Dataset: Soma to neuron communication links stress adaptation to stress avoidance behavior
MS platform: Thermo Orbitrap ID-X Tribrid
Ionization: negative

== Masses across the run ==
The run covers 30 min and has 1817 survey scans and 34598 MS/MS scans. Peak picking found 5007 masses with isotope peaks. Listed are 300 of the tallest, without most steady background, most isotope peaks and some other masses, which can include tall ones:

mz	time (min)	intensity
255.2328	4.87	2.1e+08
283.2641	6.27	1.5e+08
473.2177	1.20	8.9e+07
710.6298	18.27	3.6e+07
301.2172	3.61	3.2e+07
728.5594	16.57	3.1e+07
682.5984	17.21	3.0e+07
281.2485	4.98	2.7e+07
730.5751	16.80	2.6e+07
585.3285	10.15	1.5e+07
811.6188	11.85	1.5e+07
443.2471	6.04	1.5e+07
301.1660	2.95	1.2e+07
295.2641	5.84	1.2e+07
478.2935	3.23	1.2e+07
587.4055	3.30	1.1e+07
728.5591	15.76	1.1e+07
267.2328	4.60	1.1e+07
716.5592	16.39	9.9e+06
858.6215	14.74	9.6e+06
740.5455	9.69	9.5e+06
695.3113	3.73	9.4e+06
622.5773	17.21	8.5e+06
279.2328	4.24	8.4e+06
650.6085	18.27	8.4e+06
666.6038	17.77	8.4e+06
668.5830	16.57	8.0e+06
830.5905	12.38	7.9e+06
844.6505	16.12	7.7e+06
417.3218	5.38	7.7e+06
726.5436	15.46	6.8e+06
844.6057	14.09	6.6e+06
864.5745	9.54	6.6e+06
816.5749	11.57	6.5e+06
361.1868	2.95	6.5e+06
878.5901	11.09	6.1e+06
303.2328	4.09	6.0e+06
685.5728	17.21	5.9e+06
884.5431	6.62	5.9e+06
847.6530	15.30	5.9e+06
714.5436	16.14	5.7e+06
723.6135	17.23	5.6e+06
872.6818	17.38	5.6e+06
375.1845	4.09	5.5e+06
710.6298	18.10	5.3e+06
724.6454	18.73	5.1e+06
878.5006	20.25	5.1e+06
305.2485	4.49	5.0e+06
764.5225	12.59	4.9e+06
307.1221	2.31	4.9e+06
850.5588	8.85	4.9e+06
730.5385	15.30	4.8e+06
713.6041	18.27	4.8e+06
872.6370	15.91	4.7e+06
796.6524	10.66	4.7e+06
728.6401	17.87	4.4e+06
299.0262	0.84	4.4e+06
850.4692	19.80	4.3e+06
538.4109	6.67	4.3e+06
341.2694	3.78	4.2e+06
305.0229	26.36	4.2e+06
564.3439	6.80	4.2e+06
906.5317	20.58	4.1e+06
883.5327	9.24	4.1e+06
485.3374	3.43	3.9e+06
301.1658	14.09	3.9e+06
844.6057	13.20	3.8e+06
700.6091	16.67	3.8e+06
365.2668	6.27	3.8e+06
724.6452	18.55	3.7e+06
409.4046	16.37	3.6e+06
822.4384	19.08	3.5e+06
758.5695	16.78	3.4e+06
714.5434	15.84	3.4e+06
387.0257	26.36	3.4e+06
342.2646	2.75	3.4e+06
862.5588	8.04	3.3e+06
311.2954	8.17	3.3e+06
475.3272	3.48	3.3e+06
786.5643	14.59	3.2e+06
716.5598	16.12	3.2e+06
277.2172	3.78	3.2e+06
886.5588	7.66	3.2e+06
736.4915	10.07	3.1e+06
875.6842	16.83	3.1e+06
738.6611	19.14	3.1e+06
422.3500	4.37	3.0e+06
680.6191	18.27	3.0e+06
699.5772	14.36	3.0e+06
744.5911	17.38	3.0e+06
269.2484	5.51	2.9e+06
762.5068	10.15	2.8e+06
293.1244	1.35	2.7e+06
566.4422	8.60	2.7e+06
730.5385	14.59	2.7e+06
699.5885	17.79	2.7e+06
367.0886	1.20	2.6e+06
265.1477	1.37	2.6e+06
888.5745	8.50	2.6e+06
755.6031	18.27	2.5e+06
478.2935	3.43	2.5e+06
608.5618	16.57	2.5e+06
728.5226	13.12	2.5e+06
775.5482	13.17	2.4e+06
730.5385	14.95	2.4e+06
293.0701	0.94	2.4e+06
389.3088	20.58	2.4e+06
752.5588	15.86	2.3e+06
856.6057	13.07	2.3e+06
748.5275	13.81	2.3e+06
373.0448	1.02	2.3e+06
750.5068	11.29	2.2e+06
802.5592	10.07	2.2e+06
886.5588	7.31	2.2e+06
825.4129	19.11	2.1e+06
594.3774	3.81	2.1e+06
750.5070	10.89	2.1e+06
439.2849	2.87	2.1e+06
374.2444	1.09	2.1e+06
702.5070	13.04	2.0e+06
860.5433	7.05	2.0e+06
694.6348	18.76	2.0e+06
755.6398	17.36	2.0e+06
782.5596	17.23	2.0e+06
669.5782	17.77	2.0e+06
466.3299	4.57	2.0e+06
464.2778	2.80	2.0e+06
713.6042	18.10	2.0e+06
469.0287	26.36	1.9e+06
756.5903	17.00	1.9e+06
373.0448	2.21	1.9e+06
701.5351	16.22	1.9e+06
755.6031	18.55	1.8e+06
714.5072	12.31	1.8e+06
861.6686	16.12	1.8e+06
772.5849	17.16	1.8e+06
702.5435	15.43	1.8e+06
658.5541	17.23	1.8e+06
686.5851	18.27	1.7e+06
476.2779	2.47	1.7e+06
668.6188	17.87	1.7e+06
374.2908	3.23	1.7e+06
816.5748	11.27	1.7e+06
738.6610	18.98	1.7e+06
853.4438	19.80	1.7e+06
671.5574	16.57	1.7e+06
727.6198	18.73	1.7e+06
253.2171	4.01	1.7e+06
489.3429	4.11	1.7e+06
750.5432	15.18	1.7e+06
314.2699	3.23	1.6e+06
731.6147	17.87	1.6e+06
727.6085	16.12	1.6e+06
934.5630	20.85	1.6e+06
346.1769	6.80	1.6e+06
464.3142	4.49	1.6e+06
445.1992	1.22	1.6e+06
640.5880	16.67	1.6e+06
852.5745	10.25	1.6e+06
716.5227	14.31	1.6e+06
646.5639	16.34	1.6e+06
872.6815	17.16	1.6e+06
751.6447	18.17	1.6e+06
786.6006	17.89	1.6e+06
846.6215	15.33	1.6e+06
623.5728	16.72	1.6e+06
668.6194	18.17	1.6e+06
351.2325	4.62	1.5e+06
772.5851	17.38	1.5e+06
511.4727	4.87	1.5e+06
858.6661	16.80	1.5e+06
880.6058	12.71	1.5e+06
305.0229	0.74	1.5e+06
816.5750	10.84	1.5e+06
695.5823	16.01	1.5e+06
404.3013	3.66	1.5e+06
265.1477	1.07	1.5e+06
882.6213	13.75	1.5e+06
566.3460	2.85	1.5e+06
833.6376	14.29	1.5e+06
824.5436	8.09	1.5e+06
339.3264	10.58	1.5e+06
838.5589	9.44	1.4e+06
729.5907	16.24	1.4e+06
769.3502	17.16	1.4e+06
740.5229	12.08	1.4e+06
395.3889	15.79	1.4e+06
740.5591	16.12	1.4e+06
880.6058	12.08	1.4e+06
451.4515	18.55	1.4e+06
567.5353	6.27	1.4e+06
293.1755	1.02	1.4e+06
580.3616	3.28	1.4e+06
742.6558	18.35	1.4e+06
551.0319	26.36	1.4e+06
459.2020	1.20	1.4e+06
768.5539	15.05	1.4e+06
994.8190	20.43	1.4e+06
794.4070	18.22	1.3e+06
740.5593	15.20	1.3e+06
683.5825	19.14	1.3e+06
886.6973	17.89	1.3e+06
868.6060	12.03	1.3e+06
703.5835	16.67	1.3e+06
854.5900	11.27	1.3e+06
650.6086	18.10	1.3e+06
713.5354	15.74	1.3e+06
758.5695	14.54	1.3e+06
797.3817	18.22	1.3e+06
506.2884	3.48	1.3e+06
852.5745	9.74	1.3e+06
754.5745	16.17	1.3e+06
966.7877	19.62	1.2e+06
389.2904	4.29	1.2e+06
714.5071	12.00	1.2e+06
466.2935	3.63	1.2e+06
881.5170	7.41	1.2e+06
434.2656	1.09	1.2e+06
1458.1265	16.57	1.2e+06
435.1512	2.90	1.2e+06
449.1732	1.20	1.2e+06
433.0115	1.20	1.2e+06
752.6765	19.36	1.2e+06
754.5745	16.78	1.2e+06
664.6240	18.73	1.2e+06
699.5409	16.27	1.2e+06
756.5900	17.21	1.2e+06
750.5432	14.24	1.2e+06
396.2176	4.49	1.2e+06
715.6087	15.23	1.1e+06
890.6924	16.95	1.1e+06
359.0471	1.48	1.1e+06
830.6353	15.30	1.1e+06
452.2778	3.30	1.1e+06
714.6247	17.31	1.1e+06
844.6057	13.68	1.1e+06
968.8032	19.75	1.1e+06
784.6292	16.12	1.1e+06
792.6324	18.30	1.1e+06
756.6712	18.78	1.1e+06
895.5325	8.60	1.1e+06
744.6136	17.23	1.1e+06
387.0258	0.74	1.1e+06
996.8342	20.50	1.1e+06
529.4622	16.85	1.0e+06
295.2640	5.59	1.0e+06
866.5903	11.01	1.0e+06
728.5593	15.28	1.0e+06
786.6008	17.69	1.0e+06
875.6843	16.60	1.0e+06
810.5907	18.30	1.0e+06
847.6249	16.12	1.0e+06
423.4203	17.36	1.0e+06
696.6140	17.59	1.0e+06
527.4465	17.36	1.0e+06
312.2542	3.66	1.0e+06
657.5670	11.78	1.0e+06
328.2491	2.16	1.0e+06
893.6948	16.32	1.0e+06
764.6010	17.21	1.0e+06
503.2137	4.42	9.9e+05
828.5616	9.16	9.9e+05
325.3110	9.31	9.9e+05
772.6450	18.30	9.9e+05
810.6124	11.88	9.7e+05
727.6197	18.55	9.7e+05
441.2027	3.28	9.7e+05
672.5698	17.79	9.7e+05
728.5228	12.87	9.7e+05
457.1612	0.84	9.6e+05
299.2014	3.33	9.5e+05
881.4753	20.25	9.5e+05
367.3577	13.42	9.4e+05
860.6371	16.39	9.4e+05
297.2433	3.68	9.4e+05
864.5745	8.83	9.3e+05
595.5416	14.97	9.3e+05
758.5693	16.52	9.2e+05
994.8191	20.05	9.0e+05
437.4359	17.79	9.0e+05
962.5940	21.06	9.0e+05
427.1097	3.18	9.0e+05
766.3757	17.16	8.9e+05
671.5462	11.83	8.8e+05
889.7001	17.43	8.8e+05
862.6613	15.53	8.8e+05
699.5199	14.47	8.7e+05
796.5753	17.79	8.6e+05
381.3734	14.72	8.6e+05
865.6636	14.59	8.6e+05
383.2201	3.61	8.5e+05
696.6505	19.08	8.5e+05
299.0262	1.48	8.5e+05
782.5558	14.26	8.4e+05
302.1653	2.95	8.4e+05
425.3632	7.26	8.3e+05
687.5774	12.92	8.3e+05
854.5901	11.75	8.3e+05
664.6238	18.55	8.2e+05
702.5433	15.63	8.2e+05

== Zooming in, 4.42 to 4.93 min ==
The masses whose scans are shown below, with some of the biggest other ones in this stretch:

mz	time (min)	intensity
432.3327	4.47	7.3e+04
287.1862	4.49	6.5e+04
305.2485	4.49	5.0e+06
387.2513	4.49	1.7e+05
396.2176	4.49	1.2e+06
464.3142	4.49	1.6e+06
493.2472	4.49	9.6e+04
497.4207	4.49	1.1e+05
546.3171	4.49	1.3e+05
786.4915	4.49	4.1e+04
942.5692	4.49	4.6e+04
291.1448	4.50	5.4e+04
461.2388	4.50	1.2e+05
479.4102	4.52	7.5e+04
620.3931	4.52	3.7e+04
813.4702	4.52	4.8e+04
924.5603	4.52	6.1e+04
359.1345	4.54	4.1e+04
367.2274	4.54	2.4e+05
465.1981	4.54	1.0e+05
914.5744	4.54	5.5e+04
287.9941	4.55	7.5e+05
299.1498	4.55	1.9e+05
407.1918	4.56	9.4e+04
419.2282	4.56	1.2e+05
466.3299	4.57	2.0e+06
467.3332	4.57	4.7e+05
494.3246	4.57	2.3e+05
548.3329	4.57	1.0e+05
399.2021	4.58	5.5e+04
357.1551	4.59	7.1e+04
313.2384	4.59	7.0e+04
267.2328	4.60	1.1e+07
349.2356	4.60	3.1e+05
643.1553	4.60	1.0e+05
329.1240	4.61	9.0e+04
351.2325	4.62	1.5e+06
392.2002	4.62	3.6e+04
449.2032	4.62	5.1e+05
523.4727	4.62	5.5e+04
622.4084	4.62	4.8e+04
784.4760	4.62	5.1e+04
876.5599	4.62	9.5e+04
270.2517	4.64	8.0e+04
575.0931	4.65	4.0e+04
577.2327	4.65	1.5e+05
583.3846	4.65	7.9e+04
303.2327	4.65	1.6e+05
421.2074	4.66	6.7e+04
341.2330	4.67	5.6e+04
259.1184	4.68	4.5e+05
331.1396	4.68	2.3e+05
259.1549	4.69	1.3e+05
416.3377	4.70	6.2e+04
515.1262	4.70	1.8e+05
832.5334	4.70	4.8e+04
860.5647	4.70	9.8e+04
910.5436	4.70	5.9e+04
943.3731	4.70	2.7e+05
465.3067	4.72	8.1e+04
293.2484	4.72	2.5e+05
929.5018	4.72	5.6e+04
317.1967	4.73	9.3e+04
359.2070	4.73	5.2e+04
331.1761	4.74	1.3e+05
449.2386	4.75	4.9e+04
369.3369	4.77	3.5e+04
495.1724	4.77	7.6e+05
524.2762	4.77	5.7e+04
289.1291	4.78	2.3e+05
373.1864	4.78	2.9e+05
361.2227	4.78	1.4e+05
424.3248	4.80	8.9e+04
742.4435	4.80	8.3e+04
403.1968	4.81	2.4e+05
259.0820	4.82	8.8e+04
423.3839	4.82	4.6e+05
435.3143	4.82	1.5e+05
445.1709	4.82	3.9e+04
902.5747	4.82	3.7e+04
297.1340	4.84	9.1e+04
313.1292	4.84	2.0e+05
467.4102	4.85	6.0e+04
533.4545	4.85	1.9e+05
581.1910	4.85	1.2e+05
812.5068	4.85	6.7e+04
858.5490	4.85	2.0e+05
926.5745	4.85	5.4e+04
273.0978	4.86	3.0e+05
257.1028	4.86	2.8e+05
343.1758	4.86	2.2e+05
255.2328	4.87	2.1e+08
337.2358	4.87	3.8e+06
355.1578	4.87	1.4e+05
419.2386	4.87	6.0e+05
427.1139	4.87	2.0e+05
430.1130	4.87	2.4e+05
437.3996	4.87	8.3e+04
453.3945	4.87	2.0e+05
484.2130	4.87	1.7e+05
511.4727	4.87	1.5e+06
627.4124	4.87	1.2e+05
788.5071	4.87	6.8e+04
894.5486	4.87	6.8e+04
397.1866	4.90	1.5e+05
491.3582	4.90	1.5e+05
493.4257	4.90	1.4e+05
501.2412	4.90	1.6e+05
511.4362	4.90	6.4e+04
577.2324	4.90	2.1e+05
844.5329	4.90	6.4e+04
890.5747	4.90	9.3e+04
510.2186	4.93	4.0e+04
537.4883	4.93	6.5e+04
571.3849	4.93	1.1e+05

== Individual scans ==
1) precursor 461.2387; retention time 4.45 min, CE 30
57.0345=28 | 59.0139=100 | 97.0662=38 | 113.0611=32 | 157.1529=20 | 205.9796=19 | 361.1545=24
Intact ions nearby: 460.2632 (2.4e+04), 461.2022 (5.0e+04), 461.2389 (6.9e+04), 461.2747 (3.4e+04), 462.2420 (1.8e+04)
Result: Tentative composition C22H37O10-. Confidence 0.57. The spectrum may be mixed.
Peaks: m/z 113.0611 C6H9O2- | m/z 97.0662 C6H9O- | m/z 59.0139 C2H3O2- | m/z 57.0345 C3H5O-

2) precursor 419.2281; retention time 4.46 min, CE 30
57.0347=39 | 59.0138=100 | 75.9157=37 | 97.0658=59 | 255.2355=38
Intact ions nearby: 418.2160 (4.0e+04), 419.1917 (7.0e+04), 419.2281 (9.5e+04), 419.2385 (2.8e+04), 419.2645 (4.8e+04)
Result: Tentative composition C20H35O9-. Confidence 0.64. The spectrum may be mixed.
Peaks: m/z 97.0658 C6H9O- | m/z 59.0138 C2H3O2- | m/z 57.0347 C3H5O-

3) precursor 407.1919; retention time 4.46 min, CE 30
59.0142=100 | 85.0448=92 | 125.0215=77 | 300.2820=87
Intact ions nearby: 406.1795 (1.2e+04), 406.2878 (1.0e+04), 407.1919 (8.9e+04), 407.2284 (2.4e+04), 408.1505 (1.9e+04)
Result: Tentative composition C18H31O10-. A better scan would help confirm this. Some main peaks are unassigned, so the spectrum may be mixed.

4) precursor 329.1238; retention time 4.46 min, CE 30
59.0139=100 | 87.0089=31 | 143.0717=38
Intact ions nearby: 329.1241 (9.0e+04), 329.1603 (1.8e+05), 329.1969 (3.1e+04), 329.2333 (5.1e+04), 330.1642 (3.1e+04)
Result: Tentative composition C15H21O8-. A better scan would help confirm this. Confidence 0.83. The spectrum may be mixed.
Peaks: m/z 143.0717 C7H11O3- | m/z 87.0089 C3H3O3- | m/z 59.0139 C2H3O2-

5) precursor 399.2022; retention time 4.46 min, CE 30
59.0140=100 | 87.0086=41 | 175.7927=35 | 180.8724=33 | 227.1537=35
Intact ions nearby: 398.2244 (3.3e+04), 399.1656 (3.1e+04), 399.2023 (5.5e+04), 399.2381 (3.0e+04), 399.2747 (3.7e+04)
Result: Tentative composition C20H31O8-. Confidence 0.52. The spectrum may be mixed.
Peaks: m/z 87.0086 C3H3O3- | m/z 59.0140 C2H3O2-

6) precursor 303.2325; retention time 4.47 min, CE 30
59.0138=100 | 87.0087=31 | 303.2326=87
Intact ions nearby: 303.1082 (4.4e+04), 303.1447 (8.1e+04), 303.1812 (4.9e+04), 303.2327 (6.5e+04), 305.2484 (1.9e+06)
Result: Ion formula C20H31O2-; adduct and structure open. A better scan would help confirm this. Confidence 0.95. The spectrum may be mixed.
Peaks: m/z 303.2326 C20H31O2- precursor | m/z 59.0138 C2H3O2-

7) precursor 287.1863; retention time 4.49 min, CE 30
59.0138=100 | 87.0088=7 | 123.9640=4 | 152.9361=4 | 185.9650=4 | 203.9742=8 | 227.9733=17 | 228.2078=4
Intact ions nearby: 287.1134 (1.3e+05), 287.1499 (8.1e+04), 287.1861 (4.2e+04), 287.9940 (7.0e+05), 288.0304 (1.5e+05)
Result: Ion formula C15H27O5-; adduct and structure open. A better scan would help confirm this. Confidence 0.93. The spectrum may be mixed.
Peaks: m/z 87.0088 C3H3O3- | m/z 59.0138 C2H3O2-

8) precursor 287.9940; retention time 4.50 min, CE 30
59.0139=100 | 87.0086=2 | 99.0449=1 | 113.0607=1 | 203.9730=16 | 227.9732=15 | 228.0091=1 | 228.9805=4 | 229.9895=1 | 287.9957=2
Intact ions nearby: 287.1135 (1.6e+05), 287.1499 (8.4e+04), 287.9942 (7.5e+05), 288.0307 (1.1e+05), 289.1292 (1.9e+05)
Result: Neutral losses: C2H4O2 to 227.9732. Ranked ion formulas (unconfirmed): C8H8N3O5P2- 0.68; C6H11NO8PS- 0.32. If right, neutral C8H9N3O5P2, [M-H]-. If C8H8N3O5P2-: fragment formulas: 227.9732 C6H4N3O3P2-, 203.9730 C4H4N3O3P2-, 59.0139 C2H3O2-. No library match.

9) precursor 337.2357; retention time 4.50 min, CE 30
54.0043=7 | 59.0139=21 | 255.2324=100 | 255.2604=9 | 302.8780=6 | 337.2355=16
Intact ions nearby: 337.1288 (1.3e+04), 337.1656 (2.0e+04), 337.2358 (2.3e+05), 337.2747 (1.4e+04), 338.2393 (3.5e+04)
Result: Tentative composition C20H33O4-. Confidence 0.54.
Peaks: m/z 337.2355 C20H33O4- precursor | m/z 255.2324 C16H31O2- | m/z 59.0139 C2H3O2-

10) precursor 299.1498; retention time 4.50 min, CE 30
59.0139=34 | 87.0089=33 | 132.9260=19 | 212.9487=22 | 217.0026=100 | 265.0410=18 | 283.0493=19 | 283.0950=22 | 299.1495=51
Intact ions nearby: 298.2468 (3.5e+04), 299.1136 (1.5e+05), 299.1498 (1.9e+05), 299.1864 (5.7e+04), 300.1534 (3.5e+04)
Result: Ion formula C15H23O6-; adduct and structure open. This ion alone may not settle the call. The spectrum may be mixed.

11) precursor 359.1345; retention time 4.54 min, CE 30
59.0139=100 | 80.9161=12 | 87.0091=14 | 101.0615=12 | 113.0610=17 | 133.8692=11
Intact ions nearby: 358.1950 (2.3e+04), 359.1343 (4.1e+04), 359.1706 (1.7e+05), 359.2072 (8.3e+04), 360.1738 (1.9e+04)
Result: Tentative composition C16H23O9-. Confidence 0.83. The spectrum may be mixed.
Peaks: m/z 113.0610 C6H9O2- | m/z 101.0615 C5H9O2- | m/z 87.0091 C3H3O3- | m/z 59.0139 C2H3O2-

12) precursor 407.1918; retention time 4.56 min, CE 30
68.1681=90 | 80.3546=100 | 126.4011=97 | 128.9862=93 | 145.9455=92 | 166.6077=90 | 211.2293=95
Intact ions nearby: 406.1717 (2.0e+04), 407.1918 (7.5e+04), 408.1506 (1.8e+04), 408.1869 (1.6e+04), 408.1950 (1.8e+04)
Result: Tentative composition C18H31O10-. A better scan would help confirm this. Some main peaks are unassigned, so the spectrum may be mixed.

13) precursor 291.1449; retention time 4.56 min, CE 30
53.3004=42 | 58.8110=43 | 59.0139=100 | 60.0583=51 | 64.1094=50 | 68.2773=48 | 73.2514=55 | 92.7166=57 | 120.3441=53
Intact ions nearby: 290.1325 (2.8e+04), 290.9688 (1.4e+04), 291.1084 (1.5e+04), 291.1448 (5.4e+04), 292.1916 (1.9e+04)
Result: Ion formula C13H23O7-; adduct and structure open. This ion alone may not settle the call. Some main peaks are unassigned, so the spectrum may be mixed.

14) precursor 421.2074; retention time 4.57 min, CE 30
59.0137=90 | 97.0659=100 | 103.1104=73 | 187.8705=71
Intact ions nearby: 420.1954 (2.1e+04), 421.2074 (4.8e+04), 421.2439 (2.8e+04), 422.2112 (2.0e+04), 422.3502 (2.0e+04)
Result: Tentative composition C19H33O10-. This ion alone may not settle the call. Confidence 0.88.
Peaks: m/z 97.0659 C6H9O- | m/z 59.0137 C2H3O2-

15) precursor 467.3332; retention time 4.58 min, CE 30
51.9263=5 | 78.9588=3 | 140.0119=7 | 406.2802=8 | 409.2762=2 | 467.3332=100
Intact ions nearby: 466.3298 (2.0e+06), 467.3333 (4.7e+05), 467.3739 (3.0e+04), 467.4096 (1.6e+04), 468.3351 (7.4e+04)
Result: Tentative composition C23H49NO6P-. The selected precursor is its M+1 isotope peak.

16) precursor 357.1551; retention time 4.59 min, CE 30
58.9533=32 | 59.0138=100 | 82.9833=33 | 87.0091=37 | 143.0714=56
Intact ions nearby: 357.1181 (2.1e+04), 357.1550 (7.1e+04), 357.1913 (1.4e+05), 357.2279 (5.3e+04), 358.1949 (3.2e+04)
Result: Tentative composition C17H25O8-. Confidence 0.54. The spectrum may be mixed.
Peaks: m/z 143.0714 C7H11O3- | m/z 87.0091 C3H3O3- | m/z 59.0138 C2H3O2-

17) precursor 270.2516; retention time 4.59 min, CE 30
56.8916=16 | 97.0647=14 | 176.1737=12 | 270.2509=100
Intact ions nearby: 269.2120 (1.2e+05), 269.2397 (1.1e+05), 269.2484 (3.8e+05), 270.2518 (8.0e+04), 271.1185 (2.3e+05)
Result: Tentative composition C17H33O2-. The selected precursor is its M+1 isotope peak.

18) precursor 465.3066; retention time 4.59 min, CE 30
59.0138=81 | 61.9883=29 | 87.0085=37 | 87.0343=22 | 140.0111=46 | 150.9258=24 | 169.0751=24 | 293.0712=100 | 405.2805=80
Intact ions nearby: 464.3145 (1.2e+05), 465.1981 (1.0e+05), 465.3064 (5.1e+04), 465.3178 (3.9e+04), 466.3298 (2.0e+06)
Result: No confident formula. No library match. The spectrum may be mixed.

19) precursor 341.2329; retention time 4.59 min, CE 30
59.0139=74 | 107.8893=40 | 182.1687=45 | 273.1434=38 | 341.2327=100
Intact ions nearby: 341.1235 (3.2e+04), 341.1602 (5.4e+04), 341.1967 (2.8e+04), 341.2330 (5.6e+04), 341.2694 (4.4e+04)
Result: Tentative composition C19H33O5-. The spectrum may be mixed.

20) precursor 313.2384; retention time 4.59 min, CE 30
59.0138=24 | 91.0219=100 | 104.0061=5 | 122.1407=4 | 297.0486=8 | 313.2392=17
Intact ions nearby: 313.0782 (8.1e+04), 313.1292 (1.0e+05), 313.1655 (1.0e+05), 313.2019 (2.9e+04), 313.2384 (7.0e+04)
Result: Tentative composition C18H33O4-. A better scan would help confirm this. Some main peaks are unassigned, so the spectrum may be mixed. The spectrum may be mixed.

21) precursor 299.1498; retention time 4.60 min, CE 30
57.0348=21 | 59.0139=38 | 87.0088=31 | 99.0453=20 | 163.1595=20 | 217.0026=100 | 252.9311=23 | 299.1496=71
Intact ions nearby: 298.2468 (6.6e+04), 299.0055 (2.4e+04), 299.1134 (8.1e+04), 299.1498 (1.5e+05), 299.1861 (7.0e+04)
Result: Tentative composition C15H23O6-. This ion alone may not settle the call. The spectrum may be mixed.

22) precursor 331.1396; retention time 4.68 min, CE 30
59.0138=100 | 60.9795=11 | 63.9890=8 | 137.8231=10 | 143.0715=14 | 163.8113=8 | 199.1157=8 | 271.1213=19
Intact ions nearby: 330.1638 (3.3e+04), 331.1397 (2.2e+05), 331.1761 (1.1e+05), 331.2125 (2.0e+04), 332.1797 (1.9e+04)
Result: Ion formula C15H23O8-; adduct and structure open. A better scan would help confirm this. Confidence 0.92.
Peaks: m/z 143.0715 C7H11O3- | m/z 59.0138 C2H3O2-

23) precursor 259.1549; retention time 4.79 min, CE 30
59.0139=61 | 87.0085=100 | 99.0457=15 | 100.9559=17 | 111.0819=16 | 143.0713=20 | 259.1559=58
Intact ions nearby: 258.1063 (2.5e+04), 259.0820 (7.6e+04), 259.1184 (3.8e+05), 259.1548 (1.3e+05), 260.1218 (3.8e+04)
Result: Ion formula C13H23O5-; adduct and structure open. Confidence 1.00.
Peaks: m/z 259.1559 C13H23O5- precursor | m/z 143.0713 C7H11O3- | m/z 111.0819 C7H11O- | m/z 99.0457 C5H7O2- | m/z 87.0085 C3H3O3- | m/z 59.0139 C2H3O2-

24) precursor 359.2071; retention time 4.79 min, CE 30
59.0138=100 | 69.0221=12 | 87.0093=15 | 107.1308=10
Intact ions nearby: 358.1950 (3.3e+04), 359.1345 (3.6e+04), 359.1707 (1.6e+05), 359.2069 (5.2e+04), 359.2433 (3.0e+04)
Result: Ion formula C18H31O7-; adduct and structure open. Confidence 0.91.
Peaks: m/z 87.0093 C3H3O3- | m/z 59.0138 C2H3O2-

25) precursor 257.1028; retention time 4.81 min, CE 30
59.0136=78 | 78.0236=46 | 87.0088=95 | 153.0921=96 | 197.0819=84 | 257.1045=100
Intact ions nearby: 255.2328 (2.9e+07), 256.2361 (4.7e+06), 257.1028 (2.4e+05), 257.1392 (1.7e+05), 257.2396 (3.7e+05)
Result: Ion formula C12H17O6-; adduct and structure open. Confidence 0.99.
Peaks: m/z 257.1045 C12H17O6- precursor | m/z 197.0819 C10H13O4- | m/z 153.0921 C9H13O2- | m/z 87.0088 C3H3O3- | m/z 59.0136 C2H3O2-

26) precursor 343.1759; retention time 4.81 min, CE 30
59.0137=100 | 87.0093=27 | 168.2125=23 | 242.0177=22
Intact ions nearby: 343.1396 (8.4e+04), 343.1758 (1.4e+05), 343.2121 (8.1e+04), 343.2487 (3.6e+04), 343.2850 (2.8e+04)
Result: Ion formula C17H27O7-; adduct and structure open. Confidence 0.94.
Peaks: m/z 87.0093 C3H3O3- | m/z 59.0137 C2H3O2-

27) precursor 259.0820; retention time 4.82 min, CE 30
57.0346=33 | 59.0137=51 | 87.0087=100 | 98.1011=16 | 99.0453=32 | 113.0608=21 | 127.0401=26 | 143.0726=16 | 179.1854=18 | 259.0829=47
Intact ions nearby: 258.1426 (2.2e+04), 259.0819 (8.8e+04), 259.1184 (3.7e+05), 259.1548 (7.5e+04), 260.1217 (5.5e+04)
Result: Ion formula C11H15O7-; adduct and structure open. Confidence 0.99.
Peaks: m/z 259.0829 C11H15O7- precursor | m/z 127.0401 C6H7O3- | m/z 113.0608 C6H9O2- | m/z 99.0453 C5H7O2- | m/z 87.0087 C3H3O3- | m/z 59.0137 C2H3O2- | m/z 57.0346 C3H5O-

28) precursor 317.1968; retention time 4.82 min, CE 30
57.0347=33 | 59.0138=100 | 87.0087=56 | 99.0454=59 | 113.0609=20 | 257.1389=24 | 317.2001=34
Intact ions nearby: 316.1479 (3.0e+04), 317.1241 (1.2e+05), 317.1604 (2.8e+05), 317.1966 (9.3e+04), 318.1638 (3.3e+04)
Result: Ion formula C16H29O6-; adduct and structure open. Confidence 0.98.
Peaks: m/z 317.2001 C16H29O6- precursor | m/z 257.1389 C13H21O5- | m/z 113.0609 C6H9O2- | m/z 99.0454 C5H7O2- | m/z 87.0087 C3H3O3- | m/z 59.0138 C2H3O2- | m/z 57.0347 C3H5O-

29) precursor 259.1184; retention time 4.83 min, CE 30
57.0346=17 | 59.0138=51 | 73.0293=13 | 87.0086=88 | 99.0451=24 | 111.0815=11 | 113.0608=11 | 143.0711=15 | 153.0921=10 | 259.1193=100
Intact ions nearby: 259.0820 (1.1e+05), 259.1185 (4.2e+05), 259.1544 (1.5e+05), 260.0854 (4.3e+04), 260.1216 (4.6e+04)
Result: Ion formula C12H19O6-; adduct and structure open. Confidence 1.00.
Peaks: m/z 259.1193 C12H19O6- precursor | m/z 153.0921 C9H13O2- | m/z 143.0711 C7H11O3- | m/z 113.0608 C6H9O2- | m/z 111.0815 C7H11O- | m/z 99.0451 C5H7O2- | m/z 87.0086 C3H3O3- | m/z 73.0293 C3H5O2- | m/z 59.0138 C2H3O2- | m/z 57.0346 C3H5O-

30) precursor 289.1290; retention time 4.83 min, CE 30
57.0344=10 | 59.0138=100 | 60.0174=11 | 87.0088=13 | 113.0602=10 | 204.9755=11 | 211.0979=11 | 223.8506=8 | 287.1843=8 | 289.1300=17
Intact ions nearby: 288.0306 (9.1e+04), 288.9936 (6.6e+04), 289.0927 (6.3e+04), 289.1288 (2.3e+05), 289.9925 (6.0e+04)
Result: Ion formula C13H21O7-; adduct and structure open. Confidence 0.91.
Peaks: m/z 289.1300 C13H21O7- precursor | m/z 211.0979 C11H15O4- | m/z 113.0602 C6H9O2- | m/z 87.0088 C3H3O3- | m/z 59.0138 C2H3O2- | m/z 57.0344 C3H5O-

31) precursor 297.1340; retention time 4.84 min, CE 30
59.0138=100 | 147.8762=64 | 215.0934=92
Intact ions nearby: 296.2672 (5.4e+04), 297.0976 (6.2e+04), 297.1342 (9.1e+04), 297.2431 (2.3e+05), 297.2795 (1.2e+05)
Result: Ion formula C15H21O6-; adduct and structure open. Confidence 0.92.
Peaks: m/z 215.0934 C10H15O5- | m/z 59.0138 C2H3O2-

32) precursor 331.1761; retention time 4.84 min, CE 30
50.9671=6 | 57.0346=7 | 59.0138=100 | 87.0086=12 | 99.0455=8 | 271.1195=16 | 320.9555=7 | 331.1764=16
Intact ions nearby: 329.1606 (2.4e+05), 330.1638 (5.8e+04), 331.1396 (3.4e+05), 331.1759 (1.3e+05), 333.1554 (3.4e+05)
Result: Ion formula C16H27O7-; adduct and structure open. Confidence 0.98.
Peaks: m/z 331.1764 C16H27O7- precursor | m/z 271.1195 C13H19O6- | m/z 99.0455 C5H7O2- | m/z 87.0086 C3H3O3- | m/z 59.0138 C2H3O2- | m/z 57.0346 C3H5O-

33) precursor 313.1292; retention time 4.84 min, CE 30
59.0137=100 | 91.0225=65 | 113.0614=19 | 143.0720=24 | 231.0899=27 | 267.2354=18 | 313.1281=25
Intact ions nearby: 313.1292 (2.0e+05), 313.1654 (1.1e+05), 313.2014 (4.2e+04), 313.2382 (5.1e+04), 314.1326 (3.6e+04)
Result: Ion formula C15H21O7-; adduct and structure open. This ion alone may not settle the call. Confidence 0.95.
Peaks: m/z 313.1281 C15H21O7- precursor | m/z 143.0720 C7H11O3- | m/z 113.0614 C6H9O2- | m/z 59.0137 C2H3O2-

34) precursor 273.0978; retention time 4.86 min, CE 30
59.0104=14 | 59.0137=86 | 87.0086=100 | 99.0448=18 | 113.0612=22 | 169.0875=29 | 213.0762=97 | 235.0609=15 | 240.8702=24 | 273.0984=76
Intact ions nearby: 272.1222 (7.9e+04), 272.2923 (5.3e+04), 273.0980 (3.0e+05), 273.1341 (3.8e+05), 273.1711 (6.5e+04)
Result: Ion formula C12H17O7-; adduct and structure open. Confidence 0.96.
Peaks: m/z 273.0984 C12H17O7- precursor | m/z 213.0762 C10H13O5- | m/z 169.0875 C9H13O3- | m/z 113.0612 C6H9O2- | m/z 99.0448 C5H7O2- | m/z 87.0086 C3H3O3- | m/z 59.0137 C2H3O2-

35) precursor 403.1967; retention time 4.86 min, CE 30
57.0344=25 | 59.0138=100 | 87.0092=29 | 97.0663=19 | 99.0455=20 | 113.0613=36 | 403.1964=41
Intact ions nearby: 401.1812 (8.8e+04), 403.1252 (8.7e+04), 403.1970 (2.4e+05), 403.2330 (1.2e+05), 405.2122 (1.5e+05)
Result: Ion formula C19H31O9-; adduct and structure open. Confidence 1.00.
Peaks: m/z 403.1964 C19H31O9- precursor | m/z 113.0613 C6H9O2- | m/z 99.0455 C5H7O2- | m/z 97.0663 C6H9O- | m/z 87.0092 C3H3O3- | m/z 59.0138 C2H3O2- | m/z 57.0344 C3H5O-

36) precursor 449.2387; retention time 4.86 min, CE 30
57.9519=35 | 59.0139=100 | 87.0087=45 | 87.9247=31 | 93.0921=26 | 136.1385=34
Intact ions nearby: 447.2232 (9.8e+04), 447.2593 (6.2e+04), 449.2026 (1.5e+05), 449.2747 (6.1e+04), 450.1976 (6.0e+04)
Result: Ion formula C21H37O10-; adduct and structure open. This ion alone may not settle the call. Confidence 0.96.
Peaks: m/z 87.0087 C3H3O3- | m/z 59.0139 C2H3O2-

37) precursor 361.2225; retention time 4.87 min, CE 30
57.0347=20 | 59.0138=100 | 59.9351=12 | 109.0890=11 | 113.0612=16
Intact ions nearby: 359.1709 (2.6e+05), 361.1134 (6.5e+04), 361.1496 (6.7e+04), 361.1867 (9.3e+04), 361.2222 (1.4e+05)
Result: Ion formula C18H33O7-; adduct and structure open. Confidence 0.97.
Peaks: m/z 113.0612 C6H9O2- | m/z 59.0138 C2H3O2- | m/z 57.0347 C3H5O-

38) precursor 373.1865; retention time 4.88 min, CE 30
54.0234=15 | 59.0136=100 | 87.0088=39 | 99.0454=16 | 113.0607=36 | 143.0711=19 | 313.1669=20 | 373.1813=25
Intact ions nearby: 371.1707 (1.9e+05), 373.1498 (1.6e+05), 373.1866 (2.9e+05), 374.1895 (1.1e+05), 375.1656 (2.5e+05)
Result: Ion formula C18H29O8-; adduct and structure open. Confidence 0.98.
Peaks: m/z 143.0711 C7H11O3- | m/z 113.0607 C6H9O2- | m/z 99.0454 C5H7O2- | m/z 87.0088 C3H3O3- | m/z 59.0136 C2H3O2-

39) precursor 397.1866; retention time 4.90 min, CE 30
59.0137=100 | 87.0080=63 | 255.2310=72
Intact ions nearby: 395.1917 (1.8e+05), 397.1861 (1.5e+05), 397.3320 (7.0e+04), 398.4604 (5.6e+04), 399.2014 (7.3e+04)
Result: Ion formula C20H29O8-; adduct and structure open. This ion alone may not settle the call. Confidence 0.90.
Peaks: m/z 87.0080 C3H3O3- | m/z 59.0137 C2H3O2-

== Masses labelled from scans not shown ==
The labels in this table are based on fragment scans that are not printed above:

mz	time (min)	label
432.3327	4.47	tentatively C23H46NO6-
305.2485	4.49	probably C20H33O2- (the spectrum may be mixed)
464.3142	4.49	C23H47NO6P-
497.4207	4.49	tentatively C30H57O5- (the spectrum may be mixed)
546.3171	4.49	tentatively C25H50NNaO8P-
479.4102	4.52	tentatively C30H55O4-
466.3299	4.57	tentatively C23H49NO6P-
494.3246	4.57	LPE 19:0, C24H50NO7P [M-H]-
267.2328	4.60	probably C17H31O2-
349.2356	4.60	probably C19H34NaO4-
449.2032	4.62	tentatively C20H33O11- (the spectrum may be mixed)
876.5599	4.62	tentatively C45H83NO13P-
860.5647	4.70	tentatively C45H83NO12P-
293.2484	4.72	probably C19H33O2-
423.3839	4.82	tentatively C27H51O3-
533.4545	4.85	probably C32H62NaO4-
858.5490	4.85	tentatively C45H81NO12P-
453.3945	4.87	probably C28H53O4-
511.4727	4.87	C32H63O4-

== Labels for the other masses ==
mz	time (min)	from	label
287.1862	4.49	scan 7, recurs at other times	probably C15H27O5- (the spectrum may be mixed) (perhaps background, or a peak's tail)
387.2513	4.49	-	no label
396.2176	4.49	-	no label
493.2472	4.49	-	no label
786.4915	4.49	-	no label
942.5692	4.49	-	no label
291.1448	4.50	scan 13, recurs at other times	probably C13H23O7- (the spectrum may be mixed) (perhaps background, or a peak's tail)
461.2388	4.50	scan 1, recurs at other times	tentatively C22H37O10- (the spectrum may be mixed) (perhaps background, or a peak's tail)
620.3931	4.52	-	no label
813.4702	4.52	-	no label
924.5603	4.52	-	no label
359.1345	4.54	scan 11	tentatively C16H23O9- (the spectrum may be mixed)
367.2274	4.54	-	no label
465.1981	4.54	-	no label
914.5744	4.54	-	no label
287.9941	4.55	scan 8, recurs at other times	no label (perhaps background, or a peak's tail)
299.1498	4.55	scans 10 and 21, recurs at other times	probably C15H23O6- (the spectrum may be mixed) (perhaps background, or a peak's tail)
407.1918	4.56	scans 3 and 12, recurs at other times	tentatively C18H31O10- (the spectrum may be mixed) (perhaps background, or a peak's tail)
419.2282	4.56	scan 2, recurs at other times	tentatively C20H35O9- (the spectrum may be mixed) (perhaps background, or a peak's tail)
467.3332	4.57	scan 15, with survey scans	probably an isotope peak of 466.3299
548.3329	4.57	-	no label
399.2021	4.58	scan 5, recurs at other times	tentatively C20H31O8- (the spectrum may be mixed) (perhaps background, or a peak's tail)
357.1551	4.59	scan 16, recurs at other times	tentatively C17H25O8- (the spectrum may be mixed) (perhaps background, or a peak's tail)
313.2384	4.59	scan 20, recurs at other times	tentatively C18H33O4- (the spectrum may be mixed) (perhaps background, or a peak's tail)
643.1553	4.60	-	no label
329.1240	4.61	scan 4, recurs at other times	tentatively C15H21O8- (the spectrum may be mixed) (perhaps background, or a peak's tail)
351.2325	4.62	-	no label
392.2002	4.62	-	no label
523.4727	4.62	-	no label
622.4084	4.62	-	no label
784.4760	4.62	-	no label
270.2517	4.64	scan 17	perhaps an isotope peak of C17H33O2-
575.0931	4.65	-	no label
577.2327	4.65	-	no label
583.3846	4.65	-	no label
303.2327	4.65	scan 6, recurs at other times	probably C20H31O2- (the spectrum may be mixed) (perhaps background, or a peak's tail)
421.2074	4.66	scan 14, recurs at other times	tentatively C19H33O10- (perhaps background, or a peak's tail)
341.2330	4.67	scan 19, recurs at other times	tentatively C19H33O5- (the spectrum may be mixed) (perhaps background, or a peak's tail)
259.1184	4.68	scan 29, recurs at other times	C12H19O6- (perhaps background, or a peak's tail)
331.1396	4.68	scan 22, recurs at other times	probably C15H23O8- (perhaps background, or a peak's tail)
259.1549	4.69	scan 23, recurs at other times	C13H23O5- (perhaps background, or a peak's tail)
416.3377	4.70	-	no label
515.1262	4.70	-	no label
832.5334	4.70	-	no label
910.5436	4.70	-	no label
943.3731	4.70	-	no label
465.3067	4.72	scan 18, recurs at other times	no label (perhaps background, or a peak's tail)
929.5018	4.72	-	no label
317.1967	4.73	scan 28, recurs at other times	C16H29O6- (perhaps background, or a peak's tail)
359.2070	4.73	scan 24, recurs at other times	C18H31O7- (perhaps background, or a peak's tail)
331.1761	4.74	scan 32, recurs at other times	C16H27O7- (perhaps background, or a peak's tail)
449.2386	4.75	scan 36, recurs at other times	probably C21H37O10- (perhaps background, or a peak's tail)
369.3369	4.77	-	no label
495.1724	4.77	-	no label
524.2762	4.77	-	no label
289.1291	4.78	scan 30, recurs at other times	C13H21O7- (perhaps background, or a peak's tail)
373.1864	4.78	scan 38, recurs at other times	C18H29O8- (perhaps background, or a peak's tail)
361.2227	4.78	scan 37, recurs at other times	C18H33O7- (perhaps background, or a peak's tail)
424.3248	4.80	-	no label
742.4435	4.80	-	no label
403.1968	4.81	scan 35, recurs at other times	C19H31O9- (perhaps background, or a peak's tail)
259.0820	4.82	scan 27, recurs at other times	C11H15O7- (perhaps background, or a peak's tail)
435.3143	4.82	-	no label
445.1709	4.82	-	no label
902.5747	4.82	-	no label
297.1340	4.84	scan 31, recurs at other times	C15H21O6- (perhaps background, or a peak's tail)
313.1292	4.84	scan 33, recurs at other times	probably C15H21O7- (perhaps background, or a peak's tail)
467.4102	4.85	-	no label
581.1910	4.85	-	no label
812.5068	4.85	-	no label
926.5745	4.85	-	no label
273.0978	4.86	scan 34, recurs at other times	C12H17O7- (perhaps background, or a peak's tail)
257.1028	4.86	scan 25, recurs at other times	C12H17O6- (perhaps background, or a peak's tail)
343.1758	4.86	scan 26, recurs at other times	C17H27O7- (perhaps background, or a peak's tail)
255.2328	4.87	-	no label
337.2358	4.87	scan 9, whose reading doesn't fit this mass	no label
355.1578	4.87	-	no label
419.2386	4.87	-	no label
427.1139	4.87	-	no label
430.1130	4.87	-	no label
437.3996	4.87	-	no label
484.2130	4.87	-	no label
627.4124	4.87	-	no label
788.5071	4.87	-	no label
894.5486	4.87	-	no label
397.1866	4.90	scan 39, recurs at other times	probably C20H29O8- (perhaps background, or a peak's tail)
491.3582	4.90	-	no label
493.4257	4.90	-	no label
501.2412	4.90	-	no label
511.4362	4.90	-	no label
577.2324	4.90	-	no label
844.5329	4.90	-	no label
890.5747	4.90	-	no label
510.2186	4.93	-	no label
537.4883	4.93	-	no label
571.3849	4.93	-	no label